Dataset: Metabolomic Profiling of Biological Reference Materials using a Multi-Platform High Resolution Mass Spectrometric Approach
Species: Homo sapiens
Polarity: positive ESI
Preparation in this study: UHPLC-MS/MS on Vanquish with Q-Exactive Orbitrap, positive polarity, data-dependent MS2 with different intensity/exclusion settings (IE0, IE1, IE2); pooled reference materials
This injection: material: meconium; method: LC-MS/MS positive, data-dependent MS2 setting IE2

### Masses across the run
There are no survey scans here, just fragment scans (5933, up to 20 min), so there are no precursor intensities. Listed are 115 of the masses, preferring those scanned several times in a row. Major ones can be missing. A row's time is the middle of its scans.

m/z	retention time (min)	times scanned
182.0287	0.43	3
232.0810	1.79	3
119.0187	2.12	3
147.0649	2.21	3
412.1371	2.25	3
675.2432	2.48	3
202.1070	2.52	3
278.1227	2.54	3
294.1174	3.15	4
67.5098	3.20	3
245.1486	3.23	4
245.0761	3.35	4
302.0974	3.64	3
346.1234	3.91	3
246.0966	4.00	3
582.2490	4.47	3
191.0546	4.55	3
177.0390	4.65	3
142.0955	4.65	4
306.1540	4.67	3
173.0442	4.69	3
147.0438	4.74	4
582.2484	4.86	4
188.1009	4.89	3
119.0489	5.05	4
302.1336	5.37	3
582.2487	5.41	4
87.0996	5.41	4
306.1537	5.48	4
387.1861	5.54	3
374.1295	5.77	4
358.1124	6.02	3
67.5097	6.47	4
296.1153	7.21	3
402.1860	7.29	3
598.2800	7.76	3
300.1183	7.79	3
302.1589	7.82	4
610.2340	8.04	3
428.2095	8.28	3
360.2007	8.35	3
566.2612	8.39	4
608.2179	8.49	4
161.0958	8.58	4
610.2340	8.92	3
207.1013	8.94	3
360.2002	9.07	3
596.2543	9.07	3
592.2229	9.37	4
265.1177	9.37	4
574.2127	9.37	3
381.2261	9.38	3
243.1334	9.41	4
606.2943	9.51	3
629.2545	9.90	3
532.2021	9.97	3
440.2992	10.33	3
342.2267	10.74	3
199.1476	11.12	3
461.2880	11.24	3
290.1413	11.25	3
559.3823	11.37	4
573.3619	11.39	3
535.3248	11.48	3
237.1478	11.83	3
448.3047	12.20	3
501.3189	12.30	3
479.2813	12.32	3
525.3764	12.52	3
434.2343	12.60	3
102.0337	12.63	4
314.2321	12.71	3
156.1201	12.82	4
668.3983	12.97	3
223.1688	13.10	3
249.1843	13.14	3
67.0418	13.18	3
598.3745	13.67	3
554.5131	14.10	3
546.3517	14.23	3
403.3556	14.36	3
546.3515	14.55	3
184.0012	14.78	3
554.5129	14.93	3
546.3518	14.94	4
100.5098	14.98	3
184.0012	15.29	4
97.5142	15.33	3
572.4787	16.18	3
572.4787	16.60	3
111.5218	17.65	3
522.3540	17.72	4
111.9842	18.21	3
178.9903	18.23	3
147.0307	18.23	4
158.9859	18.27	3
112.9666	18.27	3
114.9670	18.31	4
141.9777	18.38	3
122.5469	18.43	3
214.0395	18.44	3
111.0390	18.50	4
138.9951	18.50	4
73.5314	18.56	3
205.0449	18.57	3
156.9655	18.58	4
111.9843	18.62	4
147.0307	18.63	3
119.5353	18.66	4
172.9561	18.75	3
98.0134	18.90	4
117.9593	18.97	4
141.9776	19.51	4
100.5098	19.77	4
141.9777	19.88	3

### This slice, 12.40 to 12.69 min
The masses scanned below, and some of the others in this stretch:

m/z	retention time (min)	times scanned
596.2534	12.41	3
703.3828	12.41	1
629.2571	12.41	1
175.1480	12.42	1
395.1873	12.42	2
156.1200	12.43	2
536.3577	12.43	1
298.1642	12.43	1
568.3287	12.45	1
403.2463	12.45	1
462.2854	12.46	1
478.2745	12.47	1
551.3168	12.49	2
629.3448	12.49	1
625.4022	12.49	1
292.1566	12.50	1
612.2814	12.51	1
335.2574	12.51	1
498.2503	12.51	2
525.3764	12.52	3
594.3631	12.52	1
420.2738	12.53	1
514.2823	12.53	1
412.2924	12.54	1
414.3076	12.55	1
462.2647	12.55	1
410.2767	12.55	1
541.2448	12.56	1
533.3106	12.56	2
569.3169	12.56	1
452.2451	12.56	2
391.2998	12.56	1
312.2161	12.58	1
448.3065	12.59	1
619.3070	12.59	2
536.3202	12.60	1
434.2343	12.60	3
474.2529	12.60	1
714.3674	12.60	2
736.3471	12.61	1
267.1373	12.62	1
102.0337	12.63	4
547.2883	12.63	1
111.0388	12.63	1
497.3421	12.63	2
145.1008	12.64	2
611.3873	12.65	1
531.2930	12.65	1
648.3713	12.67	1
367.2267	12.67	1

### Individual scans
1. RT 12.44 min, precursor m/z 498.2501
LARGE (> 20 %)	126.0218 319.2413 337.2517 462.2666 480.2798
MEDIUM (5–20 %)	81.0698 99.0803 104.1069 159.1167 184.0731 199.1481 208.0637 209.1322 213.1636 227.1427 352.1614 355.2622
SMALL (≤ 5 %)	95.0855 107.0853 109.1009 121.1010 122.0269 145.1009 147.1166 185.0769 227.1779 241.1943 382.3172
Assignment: Low-mass fragments fit 159.1167 C12H15+, 104.1069 C5H14NO+, 99.0803 C6H11O+, 81.0698 C6H9+.

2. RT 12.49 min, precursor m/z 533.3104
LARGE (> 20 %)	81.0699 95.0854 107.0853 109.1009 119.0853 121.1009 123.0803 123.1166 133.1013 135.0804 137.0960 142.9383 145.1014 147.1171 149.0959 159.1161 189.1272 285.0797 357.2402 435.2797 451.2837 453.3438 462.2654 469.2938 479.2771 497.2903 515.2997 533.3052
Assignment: Mass differences fit H2O to 515.2997, 2 H2O to 497.2903, CH2O2 + H2O to 469.2938, HPO3 to 453.3438. Low-mass fragments fit 159.1161 C12H15+, 149.0959 C10H13O+, 147.1171 C11H15+, 145.1014 C11H13+, 137.0960 C9H13O+, 135.0804 C9H11O+, 133.1013 C10H13+, 123.1166 C9H15+, 123.0803 C8H11O+, 121.1009 C9H13+, 119.0853 C9H11+, 109.1009 C8H13+, 107.0853 C8H11+, 95.0854 C7H11+, 81.0699 C6H9+.

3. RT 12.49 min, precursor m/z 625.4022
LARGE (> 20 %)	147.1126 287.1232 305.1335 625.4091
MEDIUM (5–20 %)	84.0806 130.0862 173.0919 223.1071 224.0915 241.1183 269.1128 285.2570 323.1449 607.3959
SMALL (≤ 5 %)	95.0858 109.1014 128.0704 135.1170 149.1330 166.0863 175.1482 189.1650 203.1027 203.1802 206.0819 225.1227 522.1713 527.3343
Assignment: Low-mass fragments fit 173.0919 C7H13N2O3+, 147.1126 C6H15N2O2+, 130.0862 C6H12NO2+, 84.0806 C5H10N+.

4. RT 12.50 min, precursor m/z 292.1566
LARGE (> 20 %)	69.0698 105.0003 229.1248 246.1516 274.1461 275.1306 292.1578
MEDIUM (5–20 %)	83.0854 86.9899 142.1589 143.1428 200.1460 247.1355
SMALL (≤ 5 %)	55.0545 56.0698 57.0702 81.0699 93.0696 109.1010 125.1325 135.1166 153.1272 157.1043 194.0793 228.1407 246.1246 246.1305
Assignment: Likely formula C13H25NO4S ([M+H]+, ion C13H26NO4S+). (p = 0.99). Class: Carboxylic acids and derivatives.
Candidates for C13H25NO4S [M+H]+, with the chance of each: CCCCCCCCC(SCC(N)C(=O)O)C(=O)O (in silico) (0.11); not listed (0.89)
Peaks: 292.1578 C13H26NO4S+ (precursor); 275.1306 C13H23O4S+ (loss of NH3); 274.1461 C13H24NO3S+ (loss of H2O); 247.1355 C12H23O3S+ (loss of CH3NO); 246.1516 C12H24NO2S+ (loss of CH2O2); 229.1248 C12H21O2S+ (loss of CH5NO2); 200.1460 C11H22NS+ (loss of C2H4O4); 143.1428 C9H19O+ (loss of C4H7NO3S); 142.1589 C9H20N+ (loss of C4H6O4S); 135.1166 C10H15+; 105.0003 C3H5O2S+ (loss of C10H21NO2); 86.9899 C3H3OS+; 83.0854 C6H11+; 69.0698 C5H9+

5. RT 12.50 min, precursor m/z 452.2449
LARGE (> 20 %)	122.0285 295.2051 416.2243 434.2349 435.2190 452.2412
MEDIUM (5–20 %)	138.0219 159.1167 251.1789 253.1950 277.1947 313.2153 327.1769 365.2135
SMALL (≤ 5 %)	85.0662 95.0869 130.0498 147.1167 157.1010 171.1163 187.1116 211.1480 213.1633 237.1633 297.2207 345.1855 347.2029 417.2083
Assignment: Likely formula C24H37NO5S ([M+H]+, ion C24H38NO5S+). (p = 0.81). Class: Steroids and steroid derivatives.
Peaks: 452.2412 C24H38NO5S+ (precursor); 435.2190 C24H35O5S+ (loss of NH3); 434.2349 C24H36NO4S+ (loss of H2O); 417.2083 C24H33O4S+ (loss of H2O + NH3); 416.2243 C24H34NO3S+ (loss of 2 H2O); 365.2135 C21H33O3S+ (loss of C3H5NO2); 347.2029 C21H31O2S+ (loss of C3H7NO3); 327.1769 C21H27OS+; 313.2153 C21H29O2+ (loss of C3H9NO3S); 295.2051 C21H27O+; 277.1947 C21H25+; 253.1950 C19H25+ (loss of C5H13NO5S); 251.1789 C19H23+; 237.1633 C18H21+; 213.1633 C16H21+; 159.1167 C12H15+; 138.0219 C3H8NO3S+

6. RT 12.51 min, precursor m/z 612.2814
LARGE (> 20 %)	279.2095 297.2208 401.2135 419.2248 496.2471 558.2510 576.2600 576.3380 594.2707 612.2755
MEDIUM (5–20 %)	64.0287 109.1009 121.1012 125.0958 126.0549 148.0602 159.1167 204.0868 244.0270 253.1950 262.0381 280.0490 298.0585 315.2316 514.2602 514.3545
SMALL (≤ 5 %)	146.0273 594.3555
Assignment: Ion formula probably C30H46NO10S+. (p = 0.76).
Peaks: 594.2707 C30H44NO9S+ (loss of H2O); 576.2600 C30H42NO8S+ (loss of 2 H2O); 558.2510 C30H40NO7S+ (loss of 3 H2O); 514.2602 C29H40NO5S+; 496.2471 C26H40O7S+•; 419.2248 C24H35O4S+ (loss of C6H11NO6); 401.2135 C24H33O3S+; 315.2316 C21H31O2+; 298.0585 C9H16NO8S+; 297.2208 C21H29O+; 280.0490 C9H14NO7S+; 279.2095 C21H27+; 262.0381 C9H12NO6S+; 253.1950 C19H25+; 244.0270 C9H10NO5S+; 204.0868 C8H14NO5+; 159.1167 C12H15+; 148.0602 C5H10NO4+; 146.0273 C5H8NO2S+; 126.0549 C6H8NO2+; 125.0958 C8H13O+; 121.1012 C9H13+; 109.1009 C8H13+

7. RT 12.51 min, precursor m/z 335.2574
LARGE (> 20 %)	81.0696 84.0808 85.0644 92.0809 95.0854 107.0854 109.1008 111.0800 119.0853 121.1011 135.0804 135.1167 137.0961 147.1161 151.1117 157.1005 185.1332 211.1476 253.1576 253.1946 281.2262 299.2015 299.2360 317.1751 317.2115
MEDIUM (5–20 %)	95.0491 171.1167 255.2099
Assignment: Mass differences fit 2 H2O to 299.2360, 3 H2O to 281.2262. Low-mass fragments fit 151.1117 C10H15O+, 147.1161 C11H15+, 137.0961 C9H13O+, 135.1167 C10H15+, 135.0804 C9H11O+, 121.1011 C9H13+, 119.0853 C9H11+, 111.0800 C7H11O+, 109.1008 C8H13+, 107.0854 C8H11+, 95.0854 C7H11+, 95.0491 C6H7O+, 85.0644 C5H9O+, 84.0808 C5H10N+, 81.0696 C6H9+.

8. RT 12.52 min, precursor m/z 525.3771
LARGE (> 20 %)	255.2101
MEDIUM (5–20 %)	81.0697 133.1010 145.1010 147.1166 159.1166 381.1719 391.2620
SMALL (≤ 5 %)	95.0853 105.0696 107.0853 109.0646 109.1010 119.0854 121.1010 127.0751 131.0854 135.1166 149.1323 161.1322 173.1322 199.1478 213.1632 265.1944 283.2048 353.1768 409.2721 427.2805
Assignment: Ion formula probably C30H53O7+. This ion alone may not settle the call. (p = 0.73).
Peaks: 409.2721 C27H37O3+; 255.2101 C19H27+; 161.1322 C12H17+; 159.1166 C12H15+; 147.1166 C11H15+; 145.1010 C11H13+; 135.1166 C10H15+; 133.1010 C10H13+; 81.0697 C6H9+

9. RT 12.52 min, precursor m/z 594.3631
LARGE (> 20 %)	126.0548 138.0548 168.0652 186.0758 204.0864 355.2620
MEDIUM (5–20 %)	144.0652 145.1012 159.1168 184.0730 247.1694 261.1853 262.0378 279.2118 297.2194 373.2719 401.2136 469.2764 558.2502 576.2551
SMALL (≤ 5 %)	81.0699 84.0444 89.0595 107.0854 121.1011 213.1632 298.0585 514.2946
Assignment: Low-mass fragments fit 168.0652 C8H10NO3+, 159.1168 C12H15+, 145.1012 C11H13+, 144.0652 C6H10NO3+, 138.0548 C7H8NO2+, 126.0548 C6H8NO2+.

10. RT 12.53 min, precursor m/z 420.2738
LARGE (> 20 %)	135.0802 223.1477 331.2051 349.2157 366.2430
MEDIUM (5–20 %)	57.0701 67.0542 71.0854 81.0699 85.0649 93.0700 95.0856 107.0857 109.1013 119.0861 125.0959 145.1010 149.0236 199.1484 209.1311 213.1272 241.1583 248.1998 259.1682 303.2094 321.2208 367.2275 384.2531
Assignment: Ion formula C24H38NO5+; adduct and structure open. (p = 0.99).
Peaks: 384.2531 C24H34NO3+ (loss of 2 H2O); 367.2275 C24H31O3+ (loss of 2 H2O + NH3); 366.2430 C24H32NO2+ (loss of 3 H2O); 349.2157 C24H29O2+; 331.2051 C24H27O+; 321.2208 C23H29O+; 303.2094 C23H27+; 259.1682 C17H23O2+ (loss of C7H15NO3); 248.1998 C16H26NO+ (loss of C8H12O4); 241.1583 C17H21O+ (loss of C7H17NO4); 223.1477 C17H19+; 213.1272 C15H17O+; 199.1484 C15H19+; 149.0236 C8H5O3+; 145.1010 C11H13+; 135.0802 C9H11O+; 125.0959 C8H13O+; 119.0861 C9H11+; 109.1013 C8H13+; 107.0857 C8H11+; 95.0856 C7H11+; 93.0700 C7H9+; 85.0649 C5H9O+; 81.0699 C6H9+; 71.0854 C5H11+; 67.0542 C5H7+; 57.0701 C4H9+

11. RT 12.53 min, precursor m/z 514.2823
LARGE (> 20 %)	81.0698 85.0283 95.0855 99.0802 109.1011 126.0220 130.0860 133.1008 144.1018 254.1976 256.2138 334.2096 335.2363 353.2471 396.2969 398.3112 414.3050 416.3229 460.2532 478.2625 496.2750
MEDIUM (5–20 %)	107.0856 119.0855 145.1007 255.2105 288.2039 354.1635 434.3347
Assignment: Ion formula probably C26H44NO7S+. (p = 0.82). Class: Steroids and steroid derivatives.
Candidates for C26H43NO7S [M+H]+, with the chance of each: 7-oxo-taurodeoxycholate, CC(CCC(=O)NCCS(=O)(=O)O)C1CCC2C3C(=O)CC4CC(O)CCC4(C)C3CC(O)C12C (0.20); CC(CCC(=O)C(CN)S(=O)(=O)O)C1CCC2C3C(=O)CC4CC(O)CCC4(C)C3CC(O)C12C (0.03); not listed (0.77)
Peaks: 478.2625 C26H40NO5S+ (loss of 2 H2O); 353.2471 C24H33O2+; 335.2363 C24H31O+; 255.2105 C19H27+; 145.1007 C11H13+; 144.1018 C7H14NO2+; 133.1008 C10H13+; 130.0860 C6H12NO2+; 126.0220 C2H8NO3S+; 119.0855 C9H11+; 109.1011 C8H13+; 107.0856 C8H11+; 99.0802 C6H11O+; 95.0855 C7H11+; 85.0283 C4H5O2+; 81.0698 C6H9+

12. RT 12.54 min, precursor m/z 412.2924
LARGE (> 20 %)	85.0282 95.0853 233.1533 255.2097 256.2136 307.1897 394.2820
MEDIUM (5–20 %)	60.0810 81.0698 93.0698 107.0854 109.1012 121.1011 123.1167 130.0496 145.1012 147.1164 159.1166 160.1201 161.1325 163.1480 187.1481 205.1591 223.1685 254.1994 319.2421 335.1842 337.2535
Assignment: Mass differences fit H2O to 394.2820. Low-mass fragments fit 163.1480 C12H19+, 161.1325 C12H17+, 159.1166 C12H15+, 147.1164 C11H15+, 145.1012 C11H13+, 130.0496 C5H8NO3+, 123.1167 C9H15+, 121.1011 C9H13+, 109.1012 C8H13+, 107.0854 C8H11+, 95.0853 C7H11+, 93.0698 C7H9+, 85.0282 C4H5O2+, 81.0698 C6H9+, 60.0810 C3H10N+. Ranked ion formulas (unconfirmed): C23H39N3NaO2+ 0.11.

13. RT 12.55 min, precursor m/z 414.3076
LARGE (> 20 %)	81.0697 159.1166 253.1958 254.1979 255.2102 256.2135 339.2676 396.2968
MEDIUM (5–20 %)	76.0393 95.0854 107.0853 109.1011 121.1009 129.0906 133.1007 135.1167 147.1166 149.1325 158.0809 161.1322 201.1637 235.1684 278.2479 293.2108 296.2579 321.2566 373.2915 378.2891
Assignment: Mass differences fit H2O to 396.2968. Low-mass fragments fit 161.1322 C12H17+, 159.1166 C12H15+, 158.0809 C7H12NO3+, 149.1325 C11H17+, 147.1166 C11H15+, 135.1167 C10H15+, 133.1007 C10H13+, 129.0906 C7H13O2+, 121.1009 C9H13+, 109.1011 C8H13+, 107.0853 C8H11+, 95.0854 C7H11+, 81.0697 C6H9+, 76.0393 C2H6NO2+.

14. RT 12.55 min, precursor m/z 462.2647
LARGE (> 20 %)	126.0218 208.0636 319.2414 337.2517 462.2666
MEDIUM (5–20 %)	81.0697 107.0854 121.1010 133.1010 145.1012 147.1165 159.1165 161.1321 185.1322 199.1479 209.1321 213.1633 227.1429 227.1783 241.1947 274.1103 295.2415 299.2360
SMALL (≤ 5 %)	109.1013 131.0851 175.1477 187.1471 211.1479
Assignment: Ion formula probably C26H40NO4S+. (p = 0.64).
Peaks: 462.2666 C26H40NO4S+ (precursor); 337.2517 C24H33O+ (loss of C2H7NO3S); 319.2414 C24H31+; 299.2360 C21H31O+ (loss of C5H9NO3S); 295.2415 C22H31+ (loss of C4H9NO4S); 274.1103 C12H20NO4S+ (loss of C14H20); 241.1947 C18H25+; 227.1783 C17H23+; 227.1429 C16H19O+; 213.1633 C16H21+; 211.1479 C16H19+; 209.1321 C16H17+; 208.0636 C7H14NO4S+; 199.1479 C15H19+; 187.1471 C14H19+; 185.1322 C14H17+; 175.1477 C13H19+; 161.1321 C12H17+; 159.1165 C12H15+; 147.1165 C11H15+; 145.1012 C11H13+; 133.1010 C10H13+; 131.0851 C10H11+; 126.0218 C2H8NO3S+; 121.1010 C9H13+; 109.1013 C8H13+; 107.0854 C8H11+; 81.0697 C6H9+

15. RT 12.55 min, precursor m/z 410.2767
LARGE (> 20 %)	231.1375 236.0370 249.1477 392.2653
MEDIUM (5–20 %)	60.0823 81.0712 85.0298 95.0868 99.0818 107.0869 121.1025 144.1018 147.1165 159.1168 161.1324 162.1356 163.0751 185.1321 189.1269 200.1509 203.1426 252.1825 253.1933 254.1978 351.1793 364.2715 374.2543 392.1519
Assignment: Mass differences fit H2O to 392.2653. Low-mass fragments fit 161.1324 C12H17+, 159.1168 C12H15+, 147.1165 C11H15+, 144.1018 C7H14NO2+.

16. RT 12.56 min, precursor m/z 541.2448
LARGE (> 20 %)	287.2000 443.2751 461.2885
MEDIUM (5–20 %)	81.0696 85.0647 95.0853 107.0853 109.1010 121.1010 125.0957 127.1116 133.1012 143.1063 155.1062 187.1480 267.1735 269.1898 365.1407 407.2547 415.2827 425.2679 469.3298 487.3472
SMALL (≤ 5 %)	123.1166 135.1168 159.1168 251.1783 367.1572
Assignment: Mass differences fit SO3 to 461.2885. Low-mass fragments fit 155.1062 C9H15O2+, 143.1063 C8H15O2+, 133.1012 C10H13+, 127.1116 C8H15O+, 125.0957 C8H13O+, 121.1010 C9H13+, 109.1010 C8H13+, 107.0853 C8H11+, 95.0853 C7H11+, 85.0647 C5H9O+, 81.0696 C6H9+. Ranked ion formulas (unconfirmed): C27H41O9S+ 0.16.

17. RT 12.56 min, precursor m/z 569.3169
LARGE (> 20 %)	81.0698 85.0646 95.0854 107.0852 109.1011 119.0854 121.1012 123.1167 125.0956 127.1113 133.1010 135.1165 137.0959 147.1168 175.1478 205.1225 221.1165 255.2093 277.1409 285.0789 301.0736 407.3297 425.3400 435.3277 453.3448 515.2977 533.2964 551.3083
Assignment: Mass differences fit 2 H2O to 533.2964. Low-mass fragments fit 147.1168 C11H15+, 137.0959 C9H13O+, 135.1165 C10H15+, 133.1010 C10H13+, 127.1113 C8H15O+, 125.0956 C8H13O+, 123.1167 C9H15+, 121.1012 C9H13+, 119.0854 C9H11+, 109.1011 C8H13+, 107.0852 C8H11+, 95.0854 C7H11+, 85.0646 C5H9O+, 81.0698 C6H9+.

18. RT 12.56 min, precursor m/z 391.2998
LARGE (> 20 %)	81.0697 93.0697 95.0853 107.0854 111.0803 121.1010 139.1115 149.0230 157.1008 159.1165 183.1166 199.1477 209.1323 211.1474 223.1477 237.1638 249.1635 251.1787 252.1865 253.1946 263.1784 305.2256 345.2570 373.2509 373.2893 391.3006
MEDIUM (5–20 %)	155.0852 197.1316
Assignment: Mass differences fit H2O to 373.2893. Ranked ion formulas (unconfirmed): C28H39O+ 0.86. Assuming C28H39O+: peaks explained: 373.2893 C28H37+, 345.2570 C26H33+, 305.2256 C23H29+, 263.1784 C20H23+, 253.1946 C19H25+, 251.1787 C19H23+, 249.1635 C19H21+, 237.1638 C18H21+, 223.1477 C17H19+, 211.1474 C16H19+, 209.1323 C16H17+, 199.1477 C15H19+, 197.1316 C15H17+, 183.1166 C14H15+, 159.1165 C12H15+, 157.1008 C12H13+, 155.0852 C12H11+, 139.1115 C9H15O+, 121.1010 C9H13+, 111.0803 C7H11O+, 107.0854 C8H11+, 95.0853 C7H11+, 93.0697 C7H9+, 81.0697 C6H9+.

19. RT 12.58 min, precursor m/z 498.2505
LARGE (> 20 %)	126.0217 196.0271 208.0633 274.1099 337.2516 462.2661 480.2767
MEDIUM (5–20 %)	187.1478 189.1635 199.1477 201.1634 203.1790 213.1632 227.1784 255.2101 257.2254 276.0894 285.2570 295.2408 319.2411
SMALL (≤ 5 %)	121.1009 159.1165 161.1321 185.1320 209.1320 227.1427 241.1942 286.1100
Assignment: Ion formula probably C25H40NO7S+. Possibly formed in the source. (p = 0.62).
Peaks: 337.2516 C24H33O+; 319.2411 C24H31+; 295.2408 C22H31+; 285.2570 C21H33+; 276.0894 C11H18NO5S+; 274.1099 C12H20NO4S+; 257.2254 C19H29+; 255.2101 C19H27+; 241.1942 C18H25+; 227.1784 C17H23+; 227.1427 C16H19O+; 213.1632 C16H21+; 208.0633 C7H14NO4S+; 203.1790 C15H23+; 201.1634 C15H21+; 199.1477 C15H19+; 196.0271 C5H10NO5S+; 189.1635 C14H21+; 187.1478 C14H19+; 161.1321 C12H17+; 159.1165 C12H15+; 126.0217 C2H8NO3S+

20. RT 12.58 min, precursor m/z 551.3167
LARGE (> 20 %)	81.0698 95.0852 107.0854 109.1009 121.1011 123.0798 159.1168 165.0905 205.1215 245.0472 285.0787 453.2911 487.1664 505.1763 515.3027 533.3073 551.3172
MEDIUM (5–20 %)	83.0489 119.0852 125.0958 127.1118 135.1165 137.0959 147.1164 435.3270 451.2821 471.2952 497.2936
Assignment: Mass differences fit H2O to 533.3073. Low-mass fragments fit 159.1168 C12H15+, 147.1164 C11H15+, 137.0959 C9H13O+, 135.1165 C10H15+, 127.1118 C8H15O+, 125.0958 C8H13O+, 121.1011 C9H13+, 119.0852 C9H11+, 109.1009 C8H13+, 107.0854 C8H11+, 95.0852 C7H11+, 83.0489 C5H7O+, 81.0698 C6H9+.

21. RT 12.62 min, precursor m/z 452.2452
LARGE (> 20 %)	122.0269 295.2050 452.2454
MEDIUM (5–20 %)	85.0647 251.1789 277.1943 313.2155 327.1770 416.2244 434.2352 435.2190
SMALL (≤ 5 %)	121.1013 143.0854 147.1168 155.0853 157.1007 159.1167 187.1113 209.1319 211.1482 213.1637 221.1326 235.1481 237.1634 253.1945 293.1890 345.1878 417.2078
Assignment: Ion formula probably C24H38NO5S+. (p = 0.82). Class: Steroids and steroid derivatives.
Peaks: 452.2454 C24H38NO5S+ (precursor); 435.2190 C24H35O5S+ (loss of NH3); 434.2352 C24H36NO4S+ (loss of H2O); 416.2244 C24H34NO3S+ (loss of 2 H2O); 327.1770 C21H27OS+; 313.2155 C21H29O2+ (loss of C3H9NO3S); 295.2050 C21H27O+; 277.1943 C21H25+; 253.1945 C19H25+ (loss of C5H13NO5S); 251.1789 C19H23+; 159.1167 C12H15+; 122.0269 C3H8NO2S+; 85.0647 C5H9O+

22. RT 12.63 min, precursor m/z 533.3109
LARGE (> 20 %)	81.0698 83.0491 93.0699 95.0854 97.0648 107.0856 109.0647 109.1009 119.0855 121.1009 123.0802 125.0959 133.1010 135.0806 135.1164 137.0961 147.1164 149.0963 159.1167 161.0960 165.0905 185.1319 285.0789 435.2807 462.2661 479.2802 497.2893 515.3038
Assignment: Likely formula C30H44O8 ([M+H]+, ion C30H45O8+). (p = 0.78).
Peaks: 497.2893 C30H41O6+ (loss of 2 H2O); 479.2802 C30H39O5+ (loss of 3 H2O); 185.1319 C14H17+; 165.0905 C10H13O2+; 161.0960 C11H13O+; 159.1167 C12H15+; 149.0963 C10H13O+; 147.1164 C11H15+; 137.0961 C9H13O+; 135.1164 C10H15+; 135.0806 C9H11O+; 133.1010 C10H13+; 125.0959 C8H13O+; 123.0802 C8H11O+; 121.1009 C9H13+; 119.0855 C9H11+; 109.1009 C8H13+; 109.0647 C7H9O+; 107.0856 C8H11+; 97.0648 C6H9O+; 95.0854 C7H11+; 93.0699 C7H9+; 83.0491 C5H7O+; 81.0698 C6H9+

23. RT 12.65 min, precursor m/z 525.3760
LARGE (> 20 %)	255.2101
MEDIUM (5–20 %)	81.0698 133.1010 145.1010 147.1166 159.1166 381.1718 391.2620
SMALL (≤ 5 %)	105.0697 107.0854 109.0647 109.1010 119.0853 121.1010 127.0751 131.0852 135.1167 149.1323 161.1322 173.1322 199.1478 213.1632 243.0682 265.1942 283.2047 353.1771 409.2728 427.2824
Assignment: Low-mass fragments fit 159.1166 C12H15+, 147.1166 C11H15+, 145.1010 C11H13+, 133.1010 C10H13+, 81.0698 C6H9+. Ranked ion formulas (unconfirmed): C30H53O7+ 0.16.

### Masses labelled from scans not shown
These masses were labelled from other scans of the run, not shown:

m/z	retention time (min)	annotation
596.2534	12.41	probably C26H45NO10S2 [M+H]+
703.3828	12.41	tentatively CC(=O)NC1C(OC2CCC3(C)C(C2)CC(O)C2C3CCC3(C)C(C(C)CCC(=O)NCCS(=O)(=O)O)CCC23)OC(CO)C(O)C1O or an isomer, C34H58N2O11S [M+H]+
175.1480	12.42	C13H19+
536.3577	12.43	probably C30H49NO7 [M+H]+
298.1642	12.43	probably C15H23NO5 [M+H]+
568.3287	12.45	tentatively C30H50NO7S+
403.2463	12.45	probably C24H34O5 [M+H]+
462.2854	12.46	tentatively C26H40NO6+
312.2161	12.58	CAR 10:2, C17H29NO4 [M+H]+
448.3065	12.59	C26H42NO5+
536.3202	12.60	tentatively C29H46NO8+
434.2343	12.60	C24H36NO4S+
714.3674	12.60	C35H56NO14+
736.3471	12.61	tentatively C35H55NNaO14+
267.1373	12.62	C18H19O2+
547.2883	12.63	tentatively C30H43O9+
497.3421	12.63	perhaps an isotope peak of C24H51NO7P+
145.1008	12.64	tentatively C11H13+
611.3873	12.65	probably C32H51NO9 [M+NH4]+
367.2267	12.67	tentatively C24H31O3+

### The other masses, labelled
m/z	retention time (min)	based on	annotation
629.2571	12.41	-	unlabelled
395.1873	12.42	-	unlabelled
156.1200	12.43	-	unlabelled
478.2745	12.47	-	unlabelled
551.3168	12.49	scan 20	unlabelled
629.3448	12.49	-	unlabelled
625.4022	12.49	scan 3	unlabelled
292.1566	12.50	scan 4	probably C13H25NO4S [M+H]+
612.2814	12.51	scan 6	tentatively C30H46NO10S+
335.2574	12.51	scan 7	unlabelled
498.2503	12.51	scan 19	tentatively C25H40NO7S+
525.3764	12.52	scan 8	tentatively C30H53O7+
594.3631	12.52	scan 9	unlabelled
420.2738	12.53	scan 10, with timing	probably [M+NH4]+ of the molecule that gives 403.2463 (C24H34O5)
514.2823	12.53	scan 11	tentatively C26H44NO7S+
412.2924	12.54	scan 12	unlabelled
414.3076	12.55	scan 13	unlabelled
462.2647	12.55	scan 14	tentatively C26H40NO4S+
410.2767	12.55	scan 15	unlabelled
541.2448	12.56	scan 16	unlabelled
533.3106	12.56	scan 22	probably C30H44O8 [M+H]+
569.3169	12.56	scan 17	unlabelled
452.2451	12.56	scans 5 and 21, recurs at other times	probably C24H37NO5S [M+H]+ (perhaps background, or a peak's tail)
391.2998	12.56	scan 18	unlabelled
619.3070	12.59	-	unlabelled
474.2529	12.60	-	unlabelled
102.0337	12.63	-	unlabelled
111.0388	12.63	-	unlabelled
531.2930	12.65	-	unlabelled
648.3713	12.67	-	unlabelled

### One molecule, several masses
- At 12.45 min, 2 masses probably come from one molecule, C24H34O5: 403.2463 [M+H]+ and 420.2738 [M+NH4]+.